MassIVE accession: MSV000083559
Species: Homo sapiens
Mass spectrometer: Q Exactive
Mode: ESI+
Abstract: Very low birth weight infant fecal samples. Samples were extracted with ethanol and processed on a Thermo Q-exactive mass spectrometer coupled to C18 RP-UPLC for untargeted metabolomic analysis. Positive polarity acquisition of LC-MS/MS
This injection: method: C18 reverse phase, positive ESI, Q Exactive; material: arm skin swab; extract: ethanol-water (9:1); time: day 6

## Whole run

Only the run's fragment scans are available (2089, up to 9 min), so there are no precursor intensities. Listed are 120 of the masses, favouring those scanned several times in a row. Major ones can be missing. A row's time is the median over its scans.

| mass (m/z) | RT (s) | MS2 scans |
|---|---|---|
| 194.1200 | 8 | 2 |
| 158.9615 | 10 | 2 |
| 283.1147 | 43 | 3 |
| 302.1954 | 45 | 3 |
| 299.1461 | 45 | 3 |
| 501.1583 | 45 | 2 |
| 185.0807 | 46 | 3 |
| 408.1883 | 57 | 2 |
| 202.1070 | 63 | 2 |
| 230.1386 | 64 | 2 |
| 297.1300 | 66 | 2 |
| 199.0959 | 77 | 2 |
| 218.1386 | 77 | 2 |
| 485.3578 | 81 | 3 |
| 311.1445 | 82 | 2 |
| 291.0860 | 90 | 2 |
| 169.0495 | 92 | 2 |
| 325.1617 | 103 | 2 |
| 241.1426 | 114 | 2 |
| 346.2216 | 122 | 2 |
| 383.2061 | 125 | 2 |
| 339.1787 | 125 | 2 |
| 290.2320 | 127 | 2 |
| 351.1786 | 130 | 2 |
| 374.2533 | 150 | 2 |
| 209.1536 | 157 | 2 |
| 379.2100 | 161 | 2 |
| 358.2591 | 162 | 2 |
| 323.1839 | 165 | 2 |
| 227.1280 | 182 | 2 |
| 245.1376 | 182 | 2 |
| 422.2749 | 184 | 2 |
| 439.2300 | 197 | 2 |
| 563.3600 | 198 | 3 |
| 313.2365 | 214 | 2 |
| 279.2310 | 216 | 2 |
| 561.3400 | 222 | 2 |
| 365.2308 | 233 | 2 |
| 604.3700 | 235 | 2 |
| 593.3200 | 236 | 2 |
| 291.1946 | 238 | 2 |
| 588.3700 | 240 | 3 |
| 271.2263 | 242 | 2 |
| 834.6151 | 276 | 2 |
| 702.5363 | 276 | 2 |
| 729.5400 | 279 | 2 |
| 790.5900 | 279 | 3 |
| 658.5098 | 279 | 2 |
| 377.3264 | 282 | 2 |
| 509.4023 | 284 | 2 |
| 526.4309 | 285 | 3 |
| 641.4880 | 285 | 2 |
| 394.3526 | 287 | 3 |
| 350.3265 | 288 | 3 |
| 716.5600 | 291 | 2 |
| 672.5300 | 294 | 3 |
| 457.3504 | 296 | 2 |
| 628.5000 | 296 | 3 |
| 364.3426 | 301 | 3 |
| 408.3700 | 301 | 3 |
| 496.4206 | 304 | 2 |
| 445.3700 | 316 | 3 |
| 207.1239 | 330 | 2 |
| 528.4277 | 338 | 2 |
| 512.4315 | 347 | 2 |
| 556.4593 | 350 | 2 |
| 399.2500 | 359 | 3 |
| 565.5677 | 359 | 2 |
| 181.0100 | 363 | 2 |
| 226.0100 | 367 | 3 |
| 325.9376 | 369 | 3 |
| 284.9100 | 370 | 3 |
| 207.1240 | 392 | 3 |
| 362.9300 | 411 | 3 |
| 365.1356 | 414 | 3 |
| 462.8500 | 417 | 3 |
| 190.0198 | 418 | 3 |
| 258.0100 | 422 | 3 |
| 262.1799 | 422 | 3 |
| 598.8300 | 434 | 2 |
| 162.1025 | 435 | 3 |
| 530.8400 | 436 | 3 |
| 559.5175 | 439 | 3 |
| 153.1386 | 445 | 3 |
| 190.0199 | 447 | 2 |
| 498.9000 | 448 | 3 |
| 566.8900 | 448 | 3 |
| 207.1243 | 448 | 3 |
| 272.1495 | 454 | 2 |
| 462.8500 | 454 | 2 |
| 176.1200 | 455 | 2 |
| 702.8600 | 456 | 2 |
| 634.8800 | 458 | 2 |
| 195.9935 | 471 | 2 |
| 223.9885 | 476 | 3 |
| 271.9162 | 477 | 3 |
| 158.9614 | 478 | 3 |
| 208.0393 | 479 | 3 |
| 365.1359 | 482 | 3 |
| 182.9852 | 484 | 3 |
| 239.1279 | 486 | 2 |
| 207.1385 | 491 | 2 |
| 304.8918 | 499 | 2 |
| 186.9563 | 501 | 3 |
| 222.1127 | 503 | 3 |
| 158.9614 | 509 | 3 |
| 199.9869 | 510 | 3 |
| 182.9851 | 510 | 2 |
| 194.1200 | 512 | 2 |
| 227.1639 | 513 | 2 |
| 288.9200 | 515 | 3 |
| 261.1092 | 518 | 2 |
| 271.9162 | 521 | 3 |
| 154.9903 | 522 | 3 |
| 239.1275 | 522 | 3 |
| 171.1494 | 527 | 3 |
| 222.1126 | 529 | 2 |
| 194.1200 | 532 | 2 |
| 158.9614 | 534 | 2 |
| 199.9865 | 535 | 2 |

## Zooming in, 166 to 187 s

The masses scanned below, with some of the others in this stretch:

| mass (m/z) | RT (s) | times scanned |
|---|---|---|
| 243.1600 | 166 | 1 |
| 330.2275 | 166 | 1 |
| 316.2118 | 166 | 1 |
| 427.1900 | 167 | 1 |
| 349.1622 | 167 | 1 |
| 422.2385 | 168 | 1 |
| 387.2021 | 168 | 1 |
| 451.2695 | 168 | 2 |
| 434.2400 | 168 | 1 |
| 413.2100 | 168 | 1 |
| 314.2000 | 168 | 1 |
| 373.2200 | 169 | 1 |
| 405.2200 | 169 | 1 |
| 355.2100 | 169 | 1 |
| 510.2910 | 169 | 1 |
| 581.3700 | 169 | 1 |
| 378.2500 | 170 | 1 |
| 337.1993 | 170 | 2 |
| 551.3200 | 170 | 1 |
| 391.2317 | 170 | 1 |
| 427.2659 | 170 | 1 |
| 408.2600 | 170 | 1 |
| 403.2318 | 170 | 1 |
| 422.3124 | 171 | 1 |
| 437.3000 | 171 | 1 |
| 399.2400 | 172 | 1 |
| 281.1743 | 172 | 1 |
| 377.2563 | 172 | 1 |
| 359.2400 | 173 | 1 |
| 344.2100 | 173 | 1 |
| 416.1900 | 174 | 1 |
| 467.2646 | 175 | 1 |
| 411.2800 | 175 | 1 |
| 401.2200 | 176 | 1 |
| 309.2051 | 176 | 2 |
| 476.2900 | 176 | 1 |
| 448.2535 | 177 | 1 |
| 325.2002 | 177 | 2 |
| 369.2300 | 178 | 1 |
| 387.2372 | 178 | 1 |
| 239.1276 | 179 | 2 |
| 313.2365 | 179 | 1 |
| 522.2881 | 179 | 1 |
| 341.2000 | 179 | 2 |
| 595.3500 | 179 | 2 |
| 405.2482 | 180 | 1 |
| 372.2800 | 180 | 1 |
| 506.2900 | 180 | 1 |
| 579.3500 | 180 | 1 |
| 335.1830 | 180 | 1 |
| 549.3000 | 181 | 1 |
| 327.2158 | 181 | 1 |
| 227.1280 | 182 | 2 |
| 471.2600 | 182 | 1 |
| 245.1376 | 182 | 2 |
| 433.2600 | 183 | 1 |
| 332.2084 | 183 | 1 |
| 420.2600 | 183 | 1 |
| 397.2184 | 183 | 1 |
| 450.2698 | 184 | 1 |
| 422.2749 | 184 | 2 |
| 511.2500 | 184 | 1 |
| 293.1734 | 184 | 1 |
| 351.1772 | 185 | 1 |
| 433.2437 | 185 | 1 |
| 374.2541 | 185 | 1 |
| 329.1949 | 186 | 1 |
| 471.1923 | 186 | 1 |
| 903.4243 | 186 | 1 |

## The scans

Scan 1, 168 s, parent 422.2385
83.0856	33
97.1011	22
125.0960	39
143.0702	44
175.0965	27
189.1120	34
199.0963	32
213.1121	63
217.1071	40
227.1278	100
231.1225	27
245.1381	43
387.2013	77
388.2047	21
Ion formula probably C19H36NO9+.
Annotated peaks: m/z 387.2013 C19H31O8+ (loss of H2O + NH3); m/z 245.1381 C12H21O5+ (loss of C7H15NO4); m/z 231.1225 C11H19O5+ (loss of C8H17NO4); m/z 227.1278 C12H19O4+ (loss of C7H17NO5); m/z 217.1071 C10H17O5+; m/z 213.1121 C11H17O4+; m/z 199.0963 C10H15O4+; m/z 189.1120 C9H17O4+; m/z 175.0965 C8H15O4+; m/z 143.0702 C7H11O3+; m/z 97.1011 C7H13+; m/z 83.0856 C6H11+

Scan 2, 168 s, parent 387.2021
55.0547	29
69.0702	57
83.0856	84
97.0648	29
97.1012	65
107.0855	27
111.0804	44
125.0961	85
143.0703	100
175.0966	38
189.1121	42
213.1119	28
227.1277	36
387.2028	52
Likely formula C19H30O8 ([M+H]+, ion C19H31O8+).
Annotated peaks: m/z 387.2028 precursor; m/z 227.1277 C12H19O4+ (loss of C7H12O4); m/z 213.1119 C11H17O4+ (loss of C8H14O4); m/z 189.1121 C9H17O4+ (loss of C10H14O4); m/z 175.0966 C8H15O4+; m/z 143.0703 C7H11O3+; m/z 111.0804 C7H11O+; m/z 107.0855 C8H11+; m/z 97.1012 C7H13+; m/z 97.0648 C6H9O+; m/z 83.0856 C6H11+; m/z 69.0702 C5H9+; m/z 55.0547 C4H7+

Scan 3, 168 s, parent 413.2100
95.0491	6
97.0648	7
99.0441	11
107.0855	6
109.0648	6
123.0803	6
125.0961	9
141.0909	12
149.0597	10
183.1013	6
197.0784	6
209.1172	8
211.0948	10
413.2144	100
Fragments with one fitting formula: 107.0855 C8H11+. No confident formula. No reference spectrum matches.

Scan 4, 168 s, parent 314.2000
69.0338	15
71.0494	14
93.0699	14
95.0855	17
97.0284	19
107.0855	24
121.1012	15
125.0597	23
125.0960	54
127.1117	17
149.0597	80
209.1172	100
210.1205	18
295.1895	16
Fragments with one fitting formula: 107.0855 C8H11+, 95.0855 C7H11+, 93.0699 C7H9+, 71.0494 C4H7O+, 69.0338 C4H5O+. No confident formula. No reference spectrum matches.

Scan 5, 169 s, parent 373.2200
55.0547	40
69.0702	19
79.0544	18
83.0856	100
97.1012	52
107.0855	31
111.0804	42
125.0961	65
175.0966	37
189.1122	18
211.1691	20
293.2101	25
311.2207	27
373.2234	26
Likely formula C19H32O7 ([M+H]+, ion C19H33O7+).
Annotated peaks: m/z 373.2234 precursor; m/z 311.2207 C18H31O4+ (loss of CH2O3); m/z 293.2101 C18H29O3+ (loss of CH4O4); m/z 211.1691 C13H23O2+ (loss of C6H10O5); m/z 189.1122 C9H17O4+ (loss of C10H16O3); m/z 175.0966 C8H15O4+ (loss of C11H18O3); m/z 111.0804 C7H11O+; m/z 107.0855 C8H11+; m/z 97.1012 C7H13+; m/z 83.0856 C6H11+; m/z 79.0544 C6H7+; m/z 69.0702 C5H9+; m/z 55.0547 C4H7+

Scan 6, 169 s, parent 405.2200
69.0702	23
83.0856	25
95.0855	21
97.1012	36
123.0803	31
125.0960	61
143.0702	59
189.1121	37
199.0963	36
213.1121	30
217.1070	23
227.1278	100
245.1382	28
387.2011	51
Fragments with one fitting formula: 97.1012 C7H13+, 95.0855 C7H11+, 83.0856 C6H11+, 69.0702 C5H9+. No confident formula. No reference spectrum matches.

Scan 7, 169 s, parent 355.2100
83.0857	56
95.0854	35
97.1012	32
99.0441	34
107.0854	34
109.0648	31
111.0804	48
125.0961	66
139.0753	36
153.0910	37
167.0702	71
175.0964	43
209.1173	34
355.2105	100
Ion formula probably C19H31O6+.
Annotated peaks: m/z 355.2105 precursor; m/z 209.1173 C12H17O3+ (loss of C7H14O3); m/z 175.0964 C8H15O4+ (loss of C11H16O2); m/z 167.0702 C9H11O3+ (loss of C10H20O3); m/z 153.0910 C9H13O2+; m/z 139.0753 C8H11O2+; m/z 111.0804 C7H11O+; m/z 109.0648 C7H9O+; m/z 107.0854 C8H11+; m/z 99.0441 C5H7O2+; m/z 97.1012 C7H13+; m/z 95.0854 C7H11+; m/z 83.0857 C6H11+

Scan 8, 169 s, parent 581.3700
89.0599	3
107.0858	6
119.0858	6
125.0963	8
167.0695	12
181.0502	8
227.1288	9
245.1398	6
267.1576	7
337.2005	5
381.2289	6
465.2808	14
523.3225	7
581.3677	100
Fragments with one fitting formula: 119.0858 C9H11+, 107.0858 C8H11+, 89.0599 C4H9O2+. Possible markers: 89.0599 (polyethylene glycol unit). No confident formula. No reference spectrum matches.

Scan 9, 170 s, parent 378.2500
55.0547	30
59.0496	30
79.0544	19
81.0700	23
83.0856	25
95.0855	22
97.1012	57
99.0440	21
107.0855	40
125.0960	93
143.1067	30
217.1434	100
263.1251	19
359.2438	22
Ion formula probably C18H36NO7+. Another ion of the same compound would help confirm this.
Annotated peaks: m/z 217.1434 C11H21O4+ (loss of C7H15NO3); m/z 143.1067 C8H15O2+; m/z 107.0855 C8H11+; m/z 99.0440 C5H7O2+; m/z 97.1012 C7H13+; m/z 95.0855 C7H11+; m/z 83.0856 C6H11+; m/z 81.0700 C6H9+; m/z 79.0544 C6H7+; m/z 59.0496 C3H7O+; m/z 55.0547 C4H7+

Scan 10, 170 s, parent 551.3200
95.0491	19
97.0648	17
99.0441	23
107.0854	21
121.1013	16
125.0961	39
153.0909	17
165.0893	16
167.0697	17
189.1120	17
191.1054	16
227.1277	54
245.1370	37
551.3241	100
Fragments with one fitting formula: 107.0854 C8H11+. Tentative formulas, best first: C28H48NaO9+ 0.12. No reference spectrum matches.

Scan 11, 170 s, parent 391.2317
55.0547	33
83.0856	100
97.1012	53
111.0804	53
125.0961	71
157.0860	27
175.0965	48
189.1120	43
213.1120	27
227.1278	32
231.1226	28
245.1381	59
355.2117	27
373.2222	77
Ion formula probably C19H35O8+.
Annotated peaks: m/z 373.2222 C19H33O7+ (loss of H2O); m/z 355.2117 C19H31O6+ (loss of 2 H2O); m/z 245.1381 C12H21O5+ (loss of C7H14O3); m/z 231.1226 C11H19O5+ (loss of C8H16O3); m/z 227.1278 C12H19O4+ (loss of C7H16O4); m/z 213.1120 C11H17O4+ (loss of C8H18O4); m/z 189.1120 C9H17O4+; m/z 175.0965 C8H15O4+; m/z 157.0860 C8H13O3+; m/z 111.0804 C7H11O+; m/z 97.1012 C7H13+; m/z 83.0856 C6H11+; m/z 55.0547 C4H7+

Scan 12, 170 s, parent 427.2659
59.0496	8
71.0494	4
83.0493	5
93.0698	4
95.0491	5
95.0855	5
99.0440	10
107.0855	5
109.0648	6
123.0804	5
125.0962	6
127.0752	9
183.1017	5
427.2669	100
Likely formula C21H40O7 ([M+Na]+, ion C21H40NaO7+). Another ion of the same compound would help confirm this.
Annotated peaks: m/z 427.2669 precursor; m/z 183.1017 C10H15O3+; m/z 127.0752 C7H11O2+; m/z 109.0648 C7H9O+; m/z 107.0855 C8H11+; m/z 99.0440 C5H7O2+; m/z 95.0855 C7H11+; m/z 95.0491 C6H7O+; m/z 93.0698 C7H9+; m/z 83.0493 C5H7O+; m/z 71.0494 C4H7O+; m/z 59.0496 C3H7O+

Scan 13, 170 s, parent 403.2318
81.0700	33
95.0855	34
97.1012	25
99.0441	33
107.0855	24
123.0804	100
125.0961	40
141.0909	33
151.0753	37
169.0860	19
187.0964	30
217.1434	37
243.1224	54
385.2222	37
Formula only (level 4): C20H34O8, [M+H]+.
Annotated peaks: m/z 385.2222 C20H33O7+ (loss of H2O); m/z 243.1224 C12H19O5+ (loss of C8H16O3); m/z 217.1434 C11H21O4+ (loss of C9H14O4); m/z 187.0964 C9H15O4+; m/z 169.0860 C9H13O3+; m/z 151.0753 C9H11O2+; m/z 141.0909 C8H13O2+; m/z 107.0855 C8H11+; m/z 99.0441 C5H7O2+; m/z 97.1012 C7H13+; m/z 95.0855 C7H11+; m/z 81.0700 C6H9+

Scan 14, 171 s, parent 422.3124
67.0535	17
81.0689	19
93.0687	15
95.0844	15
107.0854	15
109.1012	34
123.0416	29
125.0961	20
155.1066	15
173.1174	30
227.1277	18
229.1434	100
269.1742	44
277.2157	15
Comes out with scan 12, and together they fit one molecule, C21H40O7, as [M+Na]+ there and [M+NH4]+ here. That would make the ion C21H44NO7+.
Annotated peaks: m/z 277.2157 C18H29O2+; m/z 229.1434 C12H21O4+; m/z 227.1277 C12H19O4+; m/z 173.1174 C9H17O3+; m/z 155.1066 C9H15O2+; m/z 109.1012 C8H13+; m/z 107.0854 C8H11+; m/z 81.0689 C6H9+; m/z 67.0535 C5H7+

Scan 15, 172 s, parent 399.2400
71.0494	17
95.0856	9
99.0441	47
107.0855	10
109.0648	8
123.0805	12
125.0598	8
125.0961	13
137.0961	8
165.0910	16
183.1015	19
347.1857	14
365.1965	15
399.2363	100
Ion formula probably C21H35O7+. This scan alone may not settle the call.
Annotated peaks: m/z 399.2363 precursor; m/z 365.1965 C20H29O6+; m/z 347.1857 C20H27O5+; m/z 183.1015 C10H15O3+; m/z 165.0910 C10H13O2+; m/z 137.0961 C9H13O+; m/z 125.0598 C7H9O2+; m/z 109.0648 C7H9O+; m/z 107.0855 C8H11+; m/z 99.0441 C5H7O2+; m/z 95.0856 C7H11+; m/z 71.0494 C4H7O+

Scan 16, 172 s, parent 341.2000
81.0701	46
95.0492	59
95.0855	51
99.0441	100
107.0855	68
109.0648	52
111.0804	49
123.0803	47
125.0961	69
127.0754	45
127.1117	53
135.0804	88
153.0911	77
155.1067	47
Fragments with one fitting formula: 107.0855 C8H11+, 95.0855 C7H11+, 81.0701 C6H9+. No confident formula. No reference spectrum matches.

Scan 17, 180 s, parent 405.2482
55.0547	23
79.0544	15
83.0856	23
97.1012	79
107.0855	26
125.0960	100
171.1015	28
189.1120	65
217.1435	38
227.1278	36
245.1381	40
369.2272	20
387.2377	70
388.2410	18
Ion formula probably C20H37O8+.
Annotated peaks: m/z 387.2377 C20H35O7+ (loss of H2O); m/z 369.2272 C20H33O6+ (loss of 2 H2O); m/z 245.1381 C12H21O5+ (loss of C8H16O3); m/z 227.1278 C12H19O4+ (loss of C8H18O4); m/z 217.1435 C11H21O4+ (loss of C9H16O4); m/z 189.1120 C9H17O4+; m/z 171.1015 C9H15O3+; m/z 107.0855 C8H11+; m/z 97.1012 C7H13+; m/z 83.0856 C6H11+; m/z 79.0544 C6H7+; m/z 55.0547 C4H7+

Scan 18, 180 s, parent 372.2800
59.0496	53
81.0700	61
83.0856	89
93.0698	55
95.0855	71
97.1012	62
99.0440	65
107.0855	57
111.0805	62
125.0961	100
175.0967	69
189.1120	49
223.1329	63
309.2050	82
Fragments with one fitting formula: 107.0855 C8H11+, 97.1012 C7H13+, 95.0855 C7H11+, 93.0698 C7H9+, 83.0856 C6H11+, 81.0700 C6H9+, 59.0496 C3H7O+. No confident formula. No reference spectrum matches.

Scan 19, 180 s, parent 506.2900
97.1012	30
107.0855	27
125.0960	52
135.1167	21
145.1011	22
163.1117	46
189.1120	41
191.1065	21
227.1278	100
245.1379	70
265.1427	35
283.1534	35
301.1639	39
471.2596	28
Ion formula probably C26H45NNaO5S+. Another ion of the same compound would help confirm this.
Annotated peaks: m/z 301.1639 C16H24NNaO3+•; m/z 245.1379 C12H21O5+; m/z 227.1278 C12H19O4+; m/z 191.1065 C12H15O2+; m/z 189.1120 C9H17O4+; m/z 163.1117 C11H15O+; m/z 145.1011 C11H13+; m/z 135.1167 C10H15+; m/z 107.0855 C8H11+; m/z 97.1012 C7H13+

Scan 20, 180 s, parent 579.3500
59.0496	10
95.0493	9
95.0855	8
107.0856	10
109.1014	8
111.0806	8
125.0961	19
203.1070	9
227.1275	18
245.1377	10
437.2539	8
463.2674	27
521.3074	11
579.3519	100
Fragments with one fitting formula: 109.1014 C8H13+, 107.0856 C8H11+, 95.0855 C7H11+, 59.0496 C3H7O+. Tentative formulas, best first: C30H52NaO9+ 0.15; C32H51O9+ 0.11. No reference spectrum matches.

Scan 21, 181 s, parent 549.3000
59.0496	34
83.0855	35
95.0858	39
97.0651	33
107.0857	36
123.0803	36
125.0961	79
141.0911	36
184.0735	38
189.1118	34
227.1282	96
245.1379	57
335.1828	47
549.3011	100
Fragments with one fitting formula: 107.0857 C8H11+, 97.0651 C6H9O+, 95.0858 C7H11+, 83.0855 C6H11+, 59.0496 C3H7O+. No confident formula. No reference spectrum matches.

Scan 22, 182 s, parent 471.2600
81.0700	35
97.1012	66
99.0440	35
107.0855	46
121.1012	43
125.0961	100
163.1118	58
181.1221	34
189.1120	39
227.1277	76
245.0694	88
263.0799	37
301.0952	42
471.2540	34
Ion formula probably C24H39O9+.
Annotated peaks: m/z 471.2540 precursor; m/z 227.1277 C12H19O4+; m/z 189.1120 C9H17O4+; m/z 181.1221 C11H17O2+; m/z 163.1118 C11H15O+; m/z 107.0855 C8H11+; m/z 99.0440 C5H7O2+; m/z 97.1012 C7H13+; m/z 81.0700 C6H9+

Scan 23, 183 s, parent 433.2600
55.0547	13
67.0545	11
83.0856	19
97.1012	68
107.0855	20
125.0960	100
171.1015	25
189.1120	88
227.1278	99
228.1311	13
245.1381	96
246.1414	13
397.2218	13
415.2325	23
Fragments with one fitting formula: 107.0855 C8H11+, 97.1012 C7H13+, 83.0856 C6H11+, 67.0545 C5H7+, 55.0547 C4H7+. Tentative formulas, best first: C25H37O6+ 0.18. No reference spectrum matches.

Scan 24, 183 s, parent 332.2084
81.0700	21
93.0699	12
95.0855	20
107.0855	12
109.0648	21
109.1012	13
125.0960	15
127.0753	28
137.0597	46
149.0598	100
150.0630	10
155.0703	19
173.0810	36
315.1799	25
Likely formula C16H26O6 ([M+NH4]+, ion C16H30NO6+).
Annotated peaks: m/z 315.1799 C16H27O6+ (loss of NH3); m/z 173.0810 C8H13O4+ (loss of C8H17NO2); m/z 155.0703 C8H11O3+ (loss of C8H19NO3); m/z 149.0598 C9H9O2+; m/z 137.0597 C8H9O2+; m/z 127.0753 C7H11O2+; m/z 109.1012 C8H13+; m/z 109.0648 C7H9O+; m/z 107.0855 C8H11+; m/z 95.0855 C7H11+; m/z 93.0699 C7H9+; m/z 81.0700 C6H9+

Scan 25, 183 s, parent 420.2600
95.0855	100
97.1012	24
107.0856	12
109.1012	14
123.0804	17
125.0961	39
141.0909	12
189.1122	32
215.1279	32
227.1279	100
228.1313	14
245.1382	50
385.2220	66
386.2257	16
Ion formula probably C20H38NO8+.
Annotated peaks: m/z 385.2220 C20H33O7+ (loss of H2O + NH3); m/z 245.1382 C12H21O5+ (loss of C8H17NO3); m/z 227.1279 C12H19O4+ (loss of C8H19NO4); m/z 215.1279 C11H19O4+; m/z 189.1122 C9H17O4+; m/z 141.0909 C8H13O2+; m/z 109.1012 C8H13+; m/z 107.0856 C8H11+; m/z 97.1012 C7H13+; m/z 95.0855 C7H11+

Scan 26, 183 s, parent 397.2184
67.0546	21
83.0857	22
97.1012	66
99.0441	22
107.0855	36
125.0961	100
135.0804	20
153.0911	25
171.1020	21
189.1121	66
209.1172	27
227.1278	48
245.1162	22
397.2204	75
Fragments with one fitting formula: 171.1020 C9H15O3+, 107.0855 C8H11+, 97.1012 C7H13+, 83.0857 C6H11+, 67.0546 C5H7+. No confident formula. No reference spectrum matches.

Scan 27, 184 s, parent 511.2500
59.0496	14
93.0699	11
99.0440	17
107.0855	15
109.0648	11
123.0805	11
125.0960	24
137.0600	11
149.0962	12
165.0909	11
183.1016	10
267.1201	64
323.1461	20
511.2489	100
Ion formula probably C24H40NaO10+.
Annotated peaks: m/z 511.2489 precursor; m/z 323.1461 C15H24NaO6+ (loss of C9H16O4); m/z 267.1201 C12H20NaO5+; m/z 183.1016 C10H15O3+; m/z 165.0909 C10H13O2+; m/z 149.0962 C10H13O+; m/z 137.0600 C8H9O2+; m/z 109.0648 C7H9O+; m/z 107.0855 C8H11+; m/z 99.0440 C5H7O2+; m/z 93.0699 C7H9+; m/z 59.0496 C3H7O+

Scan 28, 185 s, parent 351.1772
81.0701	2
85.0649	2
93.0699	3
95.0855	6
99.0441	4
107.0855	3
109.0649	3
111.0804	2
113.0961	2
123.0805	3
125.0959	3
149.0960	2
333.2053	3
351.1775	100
Fragments with one fitting formula: 107.0855 C8H11+, 95.0855 C7H11+, 93.0699 C7H9+, 81.0701 C6H9+. Tentative formulas, best first: C14H27N2O8+ 0.12. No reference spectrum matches.

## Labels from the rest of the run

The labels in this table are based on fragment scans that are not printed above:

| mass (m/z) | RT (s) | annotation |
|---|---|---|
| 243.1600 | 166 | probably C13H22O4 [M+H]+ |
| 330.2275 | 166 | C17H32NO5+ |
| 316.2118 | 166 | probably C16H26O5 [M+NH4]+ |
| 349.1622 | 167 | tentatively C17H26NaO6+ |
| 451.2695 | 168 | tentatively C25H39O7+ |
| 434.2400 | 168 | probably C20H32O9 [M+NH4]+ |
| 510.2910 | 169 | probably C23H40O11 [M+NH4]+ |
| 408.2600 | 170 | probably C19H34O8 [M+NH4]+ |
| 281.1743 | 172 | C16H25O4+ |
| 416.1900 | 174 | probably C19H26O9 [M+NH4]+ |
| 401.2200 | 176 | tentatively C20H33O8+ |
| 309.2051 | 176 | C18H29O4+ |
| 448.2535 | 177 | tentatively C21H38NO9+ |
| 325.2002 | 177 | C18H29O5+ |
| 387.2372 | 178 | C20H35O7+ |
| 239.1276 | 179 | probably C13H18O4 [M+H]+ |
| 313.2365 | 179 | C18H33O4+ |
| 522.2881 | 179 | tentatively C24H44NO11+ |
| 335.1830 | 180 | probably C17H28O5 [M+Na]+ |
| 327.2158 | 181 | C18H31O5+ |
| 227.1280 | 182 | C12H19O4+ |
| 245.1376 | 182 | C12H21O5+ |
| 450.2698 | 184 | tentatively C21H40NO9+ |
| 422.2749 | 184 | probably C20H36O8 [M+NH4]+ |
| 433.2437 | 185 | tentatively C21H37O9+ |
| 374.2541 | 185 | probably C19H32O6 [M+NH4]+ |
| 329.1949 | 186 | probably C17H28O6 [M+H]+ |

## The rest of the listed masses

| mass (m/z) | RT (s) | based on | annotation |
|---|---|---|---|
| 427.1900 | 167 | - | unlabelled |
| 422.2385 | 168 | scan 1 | tentatively C19H36NO9+ |
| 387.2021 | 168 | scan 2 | probably C19H30O8 [M+H]+ |
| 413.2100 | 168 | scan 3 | unlabelled |
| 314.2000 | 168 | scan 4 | unlabelled |
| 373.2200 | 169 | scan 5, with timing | probably [M+H-H2O]+ of the molecule that gives 408.2600 (C19H34O8) |
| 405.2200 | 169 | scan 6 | unlabelled |
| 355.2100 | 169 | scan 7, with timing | probably [M+H-2H2O]+ of the molecule that gives 408.2600 (C19H34O8) |
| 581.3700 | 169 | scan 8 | unlabelled |
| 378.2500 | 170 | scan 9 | tentatively C18H36NO7+ |
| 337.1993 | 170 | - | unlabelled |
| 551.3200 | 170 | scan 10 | unlabelled |
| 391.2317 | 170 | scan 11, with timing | probably [M+H]+ of the molecule that gives 408.2600 (C19H34O8) |
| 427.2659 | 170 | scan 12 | probably C21H40O7 [M+Na]+ |
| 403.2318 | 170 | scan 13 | probably C20H34O8 [M+H]+ |
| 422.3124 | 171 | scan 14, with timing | probably [M+NH4]+ of the molecule that gives 427.2659 (C21H40O7) |
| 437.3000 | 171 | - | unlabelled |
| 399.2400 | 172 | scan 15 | tentatively C21H35O7+ |
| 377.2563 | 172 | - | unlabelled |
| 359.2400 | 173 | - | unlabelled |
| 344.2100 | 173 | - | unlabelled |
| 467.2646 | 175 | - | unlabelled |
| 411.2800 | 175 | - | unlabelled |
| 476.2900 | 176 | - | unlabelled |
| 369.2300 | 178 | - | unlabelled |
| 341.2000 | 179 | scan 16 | unlabelled |
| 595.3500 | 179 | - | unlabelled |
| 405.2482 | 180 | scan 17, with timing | probably [M+H]+ of the molecule that gives 422.2749 (C20H36O8) |
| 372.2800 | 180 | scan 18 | unlabelled |
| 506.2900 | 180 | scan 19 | tentatively C26H45NNaO5S+ |
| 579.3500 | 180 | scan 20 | unlabelled |
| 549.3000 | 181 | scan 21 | unlabelled |
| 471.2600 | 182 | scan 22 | tentatively C24H39O9+ |
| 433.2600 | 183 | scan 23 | unlabelled |
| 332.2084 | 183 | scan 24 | probably C16H26O6 [M+NH4]+ |
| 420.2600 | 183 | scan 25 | tentatively C20H38NO8+ |
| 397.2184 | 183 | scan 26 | unlabelled |
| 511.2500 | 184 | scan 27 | tentatively C24H40NaO10+ |
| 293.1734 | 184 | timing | probably [M+H-2H2O]+ of the molecule that gives 329.1949 (C17H28O6) |
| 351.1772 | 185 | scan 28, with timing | probably [M+Na]+ of the molecule that gives 329.1949 (C17H28O6) |
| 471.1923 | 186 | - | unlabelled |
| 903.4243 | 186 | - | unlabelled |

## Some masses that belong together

- At 170 s, 2 masses probably come from one molecule, C21H40O7: 427.2659 [M+Na]+ and 422.3124 [M+NH4]+.
- At 170 s, 4 masses probably come from one molecule, C19H34O8: 408.2600 [M+NH4]+, 391.2317 [M+H]+, 373.2200 [M+H-H2O]+ and 355.2100 [M+H-2H2O]+.
- At 184 s, 2 masses probably come from one molecule, C20H36O8: 422.2749 [M+NH4]+ and 405.2482 [M+H]+.
- At 186 s, 3 masses probably come from one molecule, C17H28O6: 329.1949 [M+H]+, 351.1772 [M+Na]+ and 293.1734 [M+H-2H2O]+.